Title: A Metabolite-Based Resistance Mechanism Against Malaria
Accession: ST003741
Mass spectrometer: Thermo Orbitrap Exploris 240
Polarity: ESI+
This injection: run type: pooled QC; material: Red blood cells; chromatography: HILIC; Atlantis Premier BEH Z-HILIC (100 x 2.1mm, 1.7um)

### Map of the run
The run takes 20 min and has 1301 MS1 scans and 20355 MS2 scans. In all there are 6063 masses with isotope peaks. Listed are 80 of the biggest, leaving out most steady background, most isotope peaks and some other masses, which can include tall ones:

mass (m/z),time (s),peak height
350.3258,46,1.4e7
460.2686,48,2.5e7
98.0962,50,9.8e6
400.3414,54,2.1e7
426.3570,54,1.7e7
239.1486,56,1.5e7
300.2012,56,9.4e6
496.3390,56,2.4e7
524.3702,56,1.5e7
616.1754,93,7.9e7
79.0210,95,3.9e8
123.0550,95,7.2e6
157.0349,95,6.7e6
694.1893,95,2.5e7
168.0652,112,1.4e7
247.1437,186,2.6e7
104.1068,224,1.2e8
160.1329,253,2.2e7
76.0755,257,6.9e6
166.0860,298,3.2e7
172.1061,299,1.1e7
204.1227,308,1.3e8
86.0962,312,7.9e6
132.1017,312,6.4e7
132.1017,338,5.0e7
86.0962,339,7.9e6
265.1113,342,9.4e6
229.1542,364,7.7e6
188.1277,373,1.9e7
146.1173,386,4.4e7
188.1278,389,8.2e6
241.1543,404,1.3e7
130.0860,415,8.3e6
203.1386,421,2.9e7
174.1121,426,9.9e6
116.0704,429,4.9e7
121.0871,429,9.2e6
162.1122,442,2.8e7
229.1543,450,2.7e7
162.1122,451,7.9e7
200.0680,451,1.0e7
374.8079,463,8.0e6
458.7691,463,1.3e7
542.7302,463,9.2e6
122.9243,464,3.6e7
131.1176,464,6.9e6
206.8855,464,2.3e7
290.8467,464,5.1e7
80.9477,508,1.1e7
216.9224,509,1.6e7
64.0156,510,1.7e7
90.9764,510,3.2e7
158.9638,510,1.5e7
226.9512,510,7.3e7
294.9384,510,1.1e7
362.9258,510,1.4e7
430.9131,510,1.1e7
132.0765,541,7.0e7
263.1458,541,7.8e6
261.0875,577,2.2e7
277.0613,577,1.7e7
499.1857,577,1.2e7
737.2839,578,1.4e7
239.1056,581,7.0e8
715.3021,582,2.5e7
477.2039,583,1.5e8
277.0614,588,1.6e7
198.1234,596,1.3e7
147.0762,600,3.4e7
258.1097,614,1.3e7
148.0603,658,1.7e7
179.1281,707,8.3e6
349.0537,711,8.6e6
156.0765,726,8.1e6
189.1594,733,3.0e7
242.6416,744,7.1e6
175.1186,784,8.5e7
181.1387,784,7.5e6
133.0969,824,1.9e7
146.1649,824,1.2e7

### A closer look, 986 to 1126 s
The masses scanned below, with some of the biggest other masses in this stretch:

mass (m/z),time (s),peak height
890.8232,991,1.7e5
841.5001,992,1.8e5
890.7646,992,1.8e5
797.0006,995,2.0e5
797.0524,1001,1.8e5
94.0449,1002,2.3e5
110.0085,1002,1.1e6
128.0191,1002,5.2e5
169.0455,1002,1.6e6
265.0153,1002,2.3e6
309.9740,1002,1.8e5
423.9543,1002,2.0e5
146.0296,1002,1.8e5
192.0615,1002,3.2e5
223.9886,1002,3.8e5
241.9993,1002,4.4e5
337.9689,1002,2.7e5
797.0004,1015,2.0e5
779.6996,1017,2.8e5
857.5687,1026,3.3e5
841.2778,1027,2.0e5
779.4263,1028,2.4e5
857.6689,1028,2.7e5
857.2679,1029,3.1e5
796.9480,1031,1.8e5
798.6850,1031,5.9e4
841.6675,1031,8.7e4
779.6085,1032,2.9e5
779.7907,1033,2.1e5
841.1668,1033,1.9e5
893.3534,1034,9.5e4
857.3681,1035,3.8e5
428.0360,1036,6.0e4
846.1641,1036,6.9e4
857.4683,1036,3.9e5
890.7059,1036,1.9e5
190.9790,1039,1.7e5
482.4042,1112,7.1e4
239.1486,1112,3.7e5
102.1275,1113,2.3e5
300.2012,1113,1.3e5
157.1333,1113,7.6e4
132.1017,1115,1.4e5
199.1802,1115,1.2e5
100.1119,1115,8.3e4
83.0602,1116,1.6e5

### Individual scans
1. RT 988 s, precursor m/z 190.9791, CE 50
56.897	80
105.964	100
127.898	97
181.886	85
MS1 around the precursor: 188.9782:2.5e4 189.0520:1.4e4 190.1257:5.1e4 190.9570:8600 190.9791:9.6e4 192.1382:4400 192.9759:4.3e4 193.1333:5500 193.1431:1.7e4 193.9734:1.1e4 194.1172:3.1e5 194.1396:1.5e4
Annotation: Likely inorganic or metal-containing ion.

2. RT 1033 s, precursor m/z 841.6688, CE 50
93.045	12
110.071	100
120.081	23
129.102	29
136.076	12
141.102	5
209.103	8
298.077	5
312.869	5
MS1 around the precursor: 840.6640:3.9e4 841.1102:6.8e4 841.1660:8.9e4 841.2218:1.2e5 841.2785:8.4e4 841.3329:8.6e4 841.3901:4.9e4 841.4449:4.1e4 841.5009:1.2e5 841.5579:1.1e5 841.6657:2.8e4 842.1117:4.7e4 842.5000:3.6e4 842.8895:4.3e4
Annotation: Unassigned. The spectrum may be mixed.

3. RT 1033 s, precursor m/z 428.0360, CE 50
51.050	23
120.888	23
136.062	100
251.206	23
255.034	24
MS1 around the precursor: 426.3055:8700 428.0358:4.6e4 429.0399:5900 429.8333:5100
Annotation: Tentatively Adenosine 3',5'-diphosphate, Nc1ncnc2c1ncn2C1OC(COP(=O)(O)O)C(OP(=O)(O)O)C1O or a related isomer (C10H15N5O10P2, [M+H]+). Likely class: Purine nucleotides.
Fragment ions: m/z 136.062 C5H6N5+
Chance of each structure for C10H15N5O10P2 [M+H]+: Adenosine 3',5'-diphosphate, Nc1ncnc2c1ncn2C1OC(COP(=O)(O)O)C(OP(=O)(O)O)C1O, p=0.34; Adenosine 5'-diphosphate, Nc1ncnc2c1ncn2C1OC(COP(=O)(O)OP(=O)(O)O)C(O)C1O, p=0.04; adenosine-2'-5'-diphosphate, Nc1ncnc2c1ncn2C1OC(COP(=O)(O)O)C(O)C1OP(=O)(O)O, p=0.03; none of these, p=0.59

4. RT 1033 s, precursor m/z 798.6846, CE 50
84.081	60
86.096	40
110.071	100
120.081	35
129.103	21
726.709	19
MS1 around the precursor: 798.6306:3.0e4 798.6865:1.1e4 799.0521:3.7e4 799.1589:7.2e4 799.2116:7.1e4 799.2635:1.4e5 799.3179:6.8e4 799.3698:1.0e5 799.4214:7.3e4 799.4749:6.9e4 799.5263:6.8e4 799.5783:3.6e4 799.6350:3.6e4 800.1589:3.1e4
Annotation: No confident match or formula. The spectrum may be mixed.

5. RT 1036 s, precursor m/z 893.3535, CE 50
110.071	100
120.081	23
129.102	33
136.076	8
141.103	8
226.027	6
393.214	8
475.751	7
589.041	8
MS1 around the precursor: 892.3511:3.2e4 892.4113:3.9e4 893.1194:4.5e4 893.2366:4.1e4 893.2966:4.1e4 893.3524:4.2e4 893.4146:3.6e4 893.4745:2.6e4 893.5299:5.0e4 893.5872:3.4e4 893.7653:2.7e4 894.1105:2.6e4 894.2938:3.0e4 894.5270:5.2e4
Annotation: Unknown. The spectrum may be mixed.

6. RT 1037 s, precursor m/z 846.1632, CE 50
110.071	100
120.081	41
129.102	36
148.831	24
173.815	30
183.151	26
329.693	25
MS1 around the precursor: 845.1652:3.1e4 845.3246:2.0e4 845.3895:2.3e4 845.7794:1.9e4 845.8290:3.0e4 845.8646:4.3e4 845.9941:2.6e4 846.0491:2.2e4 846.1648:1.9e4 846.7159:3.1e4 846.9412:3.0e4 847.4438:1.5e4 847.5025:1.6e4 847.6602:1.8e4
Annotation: No annotation. The spectrum may be mixed.

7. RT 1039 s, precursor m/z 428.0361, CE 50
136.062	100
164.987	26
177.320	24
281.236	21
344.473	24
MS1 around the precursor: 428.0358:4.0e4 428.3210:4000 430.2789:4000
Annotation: Tentatively Adenosine 3',5'-diphosphate, Nc1ncnc2c1ncn2C1OC(COP(=O)(O)O)C(OP(=O)(O)O)C1O or a related isomer (C10H15N5O10P2, [M+H]+). Likely class: Purine nucleotides.
Fragment ions: m/z 136.062 C5H6N5+; m/z 164.987 C4H7O3P2+

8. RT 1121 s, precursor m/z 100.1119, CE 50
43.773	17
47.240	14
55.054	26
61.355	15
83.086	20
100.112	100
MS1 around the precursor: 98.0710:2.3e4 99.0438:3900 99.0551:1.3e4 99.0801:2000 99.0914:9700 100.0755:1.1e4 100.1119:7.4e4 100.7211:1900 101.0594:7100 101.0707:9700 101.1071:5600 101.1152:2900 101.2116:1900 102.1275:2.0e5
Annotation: Composition C6H14N+; not identified further.

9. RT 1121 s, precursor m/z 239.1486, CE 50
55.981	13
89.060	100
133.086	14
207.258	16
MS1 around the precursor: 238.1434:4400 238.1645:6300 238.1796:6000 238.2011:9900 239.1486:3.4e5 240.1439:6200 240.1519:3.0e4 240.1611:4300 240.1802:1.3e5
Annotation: Tentatively pentaethylene glycol, OCCOCCOCCOCCOCCO (C10H22O6, [M+H]+).
Fragment ions: m/z 89.060 C4H9O2+; m/z 133.086 C6H13O3+
Chance of each structure for C10H22O6 [M+H]+: pentaethylene glycol, OCCOCCOCCOCCOCCO, p=0.59; none of these, p=0.41

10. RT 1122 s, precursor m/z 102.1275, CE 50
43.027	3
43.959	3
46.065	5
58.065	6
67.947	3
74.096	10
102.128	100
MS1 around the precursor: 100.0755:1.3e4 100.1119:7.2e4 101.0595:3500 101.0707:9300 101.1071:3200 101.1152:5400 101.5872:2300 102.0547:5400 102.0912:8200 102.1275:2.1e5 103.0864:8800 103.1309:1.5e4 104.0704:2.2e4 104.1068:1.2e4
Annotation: Tentatively Triethylamine, CCN(CC)CC (C6H15N, [M+H]+).
Fragment ions: m/z 46.065 C2H8N+; m/z 58.065 C3H8N+; m/z 74.096 C4H12N+; m/z 102.128 precursor
Chance of each structure for C6H15N [M+H]+: Triethylamine, CCN(CC)CC, p=0.69; none of these, p=0.31

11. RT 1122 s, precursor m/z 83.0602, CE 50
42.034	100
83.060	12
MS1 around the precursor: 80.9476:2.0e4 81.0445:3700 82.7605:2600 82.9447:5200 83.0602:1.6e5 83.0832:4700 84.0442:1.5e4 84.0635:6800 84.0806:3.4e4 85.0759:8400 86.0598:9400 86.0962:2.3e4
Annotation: Composition C4H7N2+; not identified further. A better scan would help confirm this.
Fragment ions: m/z 42.034 C2H4N+; m/z 83.060 precursor

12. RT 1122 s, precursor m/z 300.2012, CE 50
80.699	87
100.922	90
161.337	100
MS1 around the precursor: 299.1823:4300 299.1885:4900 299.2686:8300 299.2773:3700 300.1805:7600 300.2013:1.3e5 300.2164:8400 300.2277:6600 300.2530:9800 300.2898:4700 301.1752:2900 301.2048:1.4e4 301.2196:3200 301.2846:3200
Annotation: Best ion formula, uncertain: C12H30NO7+. This ion alone may not settle the call. Some main peaks are unassigned, so the spectrum may be mixed.

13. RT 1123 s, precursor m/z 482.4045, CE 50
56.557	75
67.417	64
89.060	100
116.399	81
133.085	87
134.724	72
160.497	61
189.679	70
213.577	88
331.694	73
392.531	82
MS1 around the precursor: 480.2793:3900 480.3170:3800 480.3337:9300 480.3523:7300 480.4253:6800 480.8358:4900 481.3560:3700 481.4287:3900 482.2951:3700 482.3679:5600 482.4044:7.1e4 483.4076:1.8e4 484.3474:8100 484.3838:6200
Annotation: Composition C25H56NO7+; not identified further. A better scan would help confirm this. Some main peaks are unassigned, so the spectrum may be mixed.

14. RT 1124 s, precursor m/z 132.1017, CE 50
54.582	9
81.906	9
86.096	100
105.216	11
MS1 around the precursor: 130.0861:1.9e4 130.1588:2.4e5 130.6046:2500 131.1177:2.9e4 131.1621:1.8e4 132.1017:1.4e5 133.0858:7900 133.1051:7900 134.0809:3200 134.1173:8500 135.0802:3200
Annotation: C6H14NO2+; most likely C6H13NO2 as [M+H]+. No structure assigned. Likely class: Carboxylic acids and derivatives. A better scan would help confirm this.
Fragment ions: m/z 86.096 C5H12N+
Chance of each structure for C6H13NO2 [M+H]+: Leucine, CC(C)CC(N)C(=O)O, p=0.13; Isoleucine, CCC(C)C(N)C(=O)O, p=0.03; none of these, p=0.84

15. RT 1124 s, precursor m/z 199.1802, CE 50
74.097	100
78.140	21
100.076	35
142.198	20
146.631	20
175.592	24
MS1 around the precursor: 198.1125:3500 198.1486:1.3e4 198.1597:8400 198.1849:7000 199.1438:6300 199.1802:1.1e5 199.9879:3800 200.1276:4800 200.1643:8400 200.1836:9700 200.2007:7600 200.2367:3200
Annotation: C11H23N2O+; most likely C11H22N2O as [M+H]+. No structure assigned. Likely class: Organic carbonic acids and derivatives.
Fragment ions: m/z 74.097 C4H12N+; m/z 100.076 C5H10NO+
Chance of each structure for C11H22N2O [M+H]+: 3-cyclohexyl-1,1-diethylurea, CCN(CC)C(=O)NC1CCCCC1, p=0.22; none of these, p=0.78

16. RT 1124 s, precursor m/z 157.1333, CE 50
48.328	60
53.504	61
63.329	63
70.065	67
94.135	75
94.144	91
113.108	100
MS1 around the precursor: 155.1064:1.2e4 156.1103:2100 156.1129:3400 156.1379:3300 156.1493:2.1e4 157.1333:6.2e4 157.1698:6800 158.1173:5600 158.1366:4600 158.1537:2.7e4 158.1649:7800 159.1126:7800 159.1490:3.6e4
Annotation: C8H17N2O+; most likely C8H16N2O as [M+H]+. No structure assigned. Some main peaks are unassigned, so the spectrum may be mixed.

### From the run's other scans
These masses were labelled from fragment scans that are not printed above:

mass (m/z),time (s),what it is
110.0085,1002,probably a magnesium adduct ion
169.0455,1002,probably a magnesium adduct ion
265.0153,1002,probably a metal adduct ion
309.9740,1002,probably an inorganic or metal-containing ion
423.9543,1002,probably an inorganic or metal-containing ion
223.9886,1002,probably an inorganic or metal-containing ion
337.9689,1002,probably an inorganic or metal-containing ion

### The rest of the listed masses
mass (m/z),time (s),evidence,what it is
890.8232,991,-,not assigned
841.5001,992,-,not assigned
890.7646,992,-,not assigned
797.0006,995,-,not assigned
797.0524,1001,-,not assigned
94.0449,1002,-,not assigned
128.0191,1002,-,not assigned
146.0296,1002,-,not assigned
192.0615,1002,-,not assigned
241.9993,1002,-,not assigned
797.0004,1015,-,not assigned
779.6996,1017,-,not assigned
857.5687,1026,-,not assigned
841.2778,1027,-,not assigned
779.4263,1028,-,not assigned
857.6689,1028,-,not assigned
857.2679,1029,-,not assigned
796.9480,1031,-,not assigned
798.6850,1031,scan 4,not assigned
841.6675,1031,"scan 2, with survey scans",probably an isotope peak of 841.1668
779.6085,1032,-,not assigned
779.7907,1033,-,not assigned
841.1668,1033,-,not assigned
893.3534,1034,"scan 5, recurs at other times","not assigned (perhaps background, or a peak's tail)"
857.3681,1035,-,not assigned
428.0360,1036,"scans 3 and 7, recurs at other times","tentatively Adenosine 3',5'-diphosphate or an isomer, C10H15N5O10P2 [M+H]+ (perhaps background, or a peak's tail)"
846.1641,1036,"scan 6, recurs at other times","not assigned (perhaps background, or a peak's tail)"
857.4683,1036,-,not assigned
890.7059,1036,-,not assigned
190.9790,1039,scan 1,probably an inorganic or metal-containing ion
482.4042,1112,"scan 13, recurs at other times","probably C25H56NO7+ (the spectrum may be mixed) (perhaps background, or a peak's tail)"
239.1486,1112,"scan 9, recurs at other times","tentatively pentaethylene glycol, C10H22O6 [M+H]+, usually a lab contaminant (perhaps background, or a peak's tail)"
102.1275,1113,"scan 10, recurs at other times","tentatively Triethylamine, C6H15N [M+H]+, usually a lab contaminant (perhaps background, or a peak's tail)"
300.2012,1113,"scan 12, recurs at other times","tentatively C12H30NO7+ (the spectrum may be mixed) (perhaps background, or a peak's tail)"
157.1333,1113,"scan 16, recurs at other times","probably C8H16N2O [M+H]+ (the spectrum may be mixed) (perhaps background, or a peak's tail)"
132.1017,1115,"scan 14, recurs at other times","probably C6H13NO2 [M+H]+ (perhaps background, or a peak's tail)"
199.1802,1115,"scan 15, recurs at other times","probably C11H22N2O [M+H]+ (perhaps background, or a peak's tail)"
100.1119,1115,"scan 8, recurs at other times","probably C6H14N+ (perhaps background, or a peak's tail)"
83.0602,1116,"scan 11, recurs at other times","probably C4H7N2+ (perhaps background, or a peak's tail)"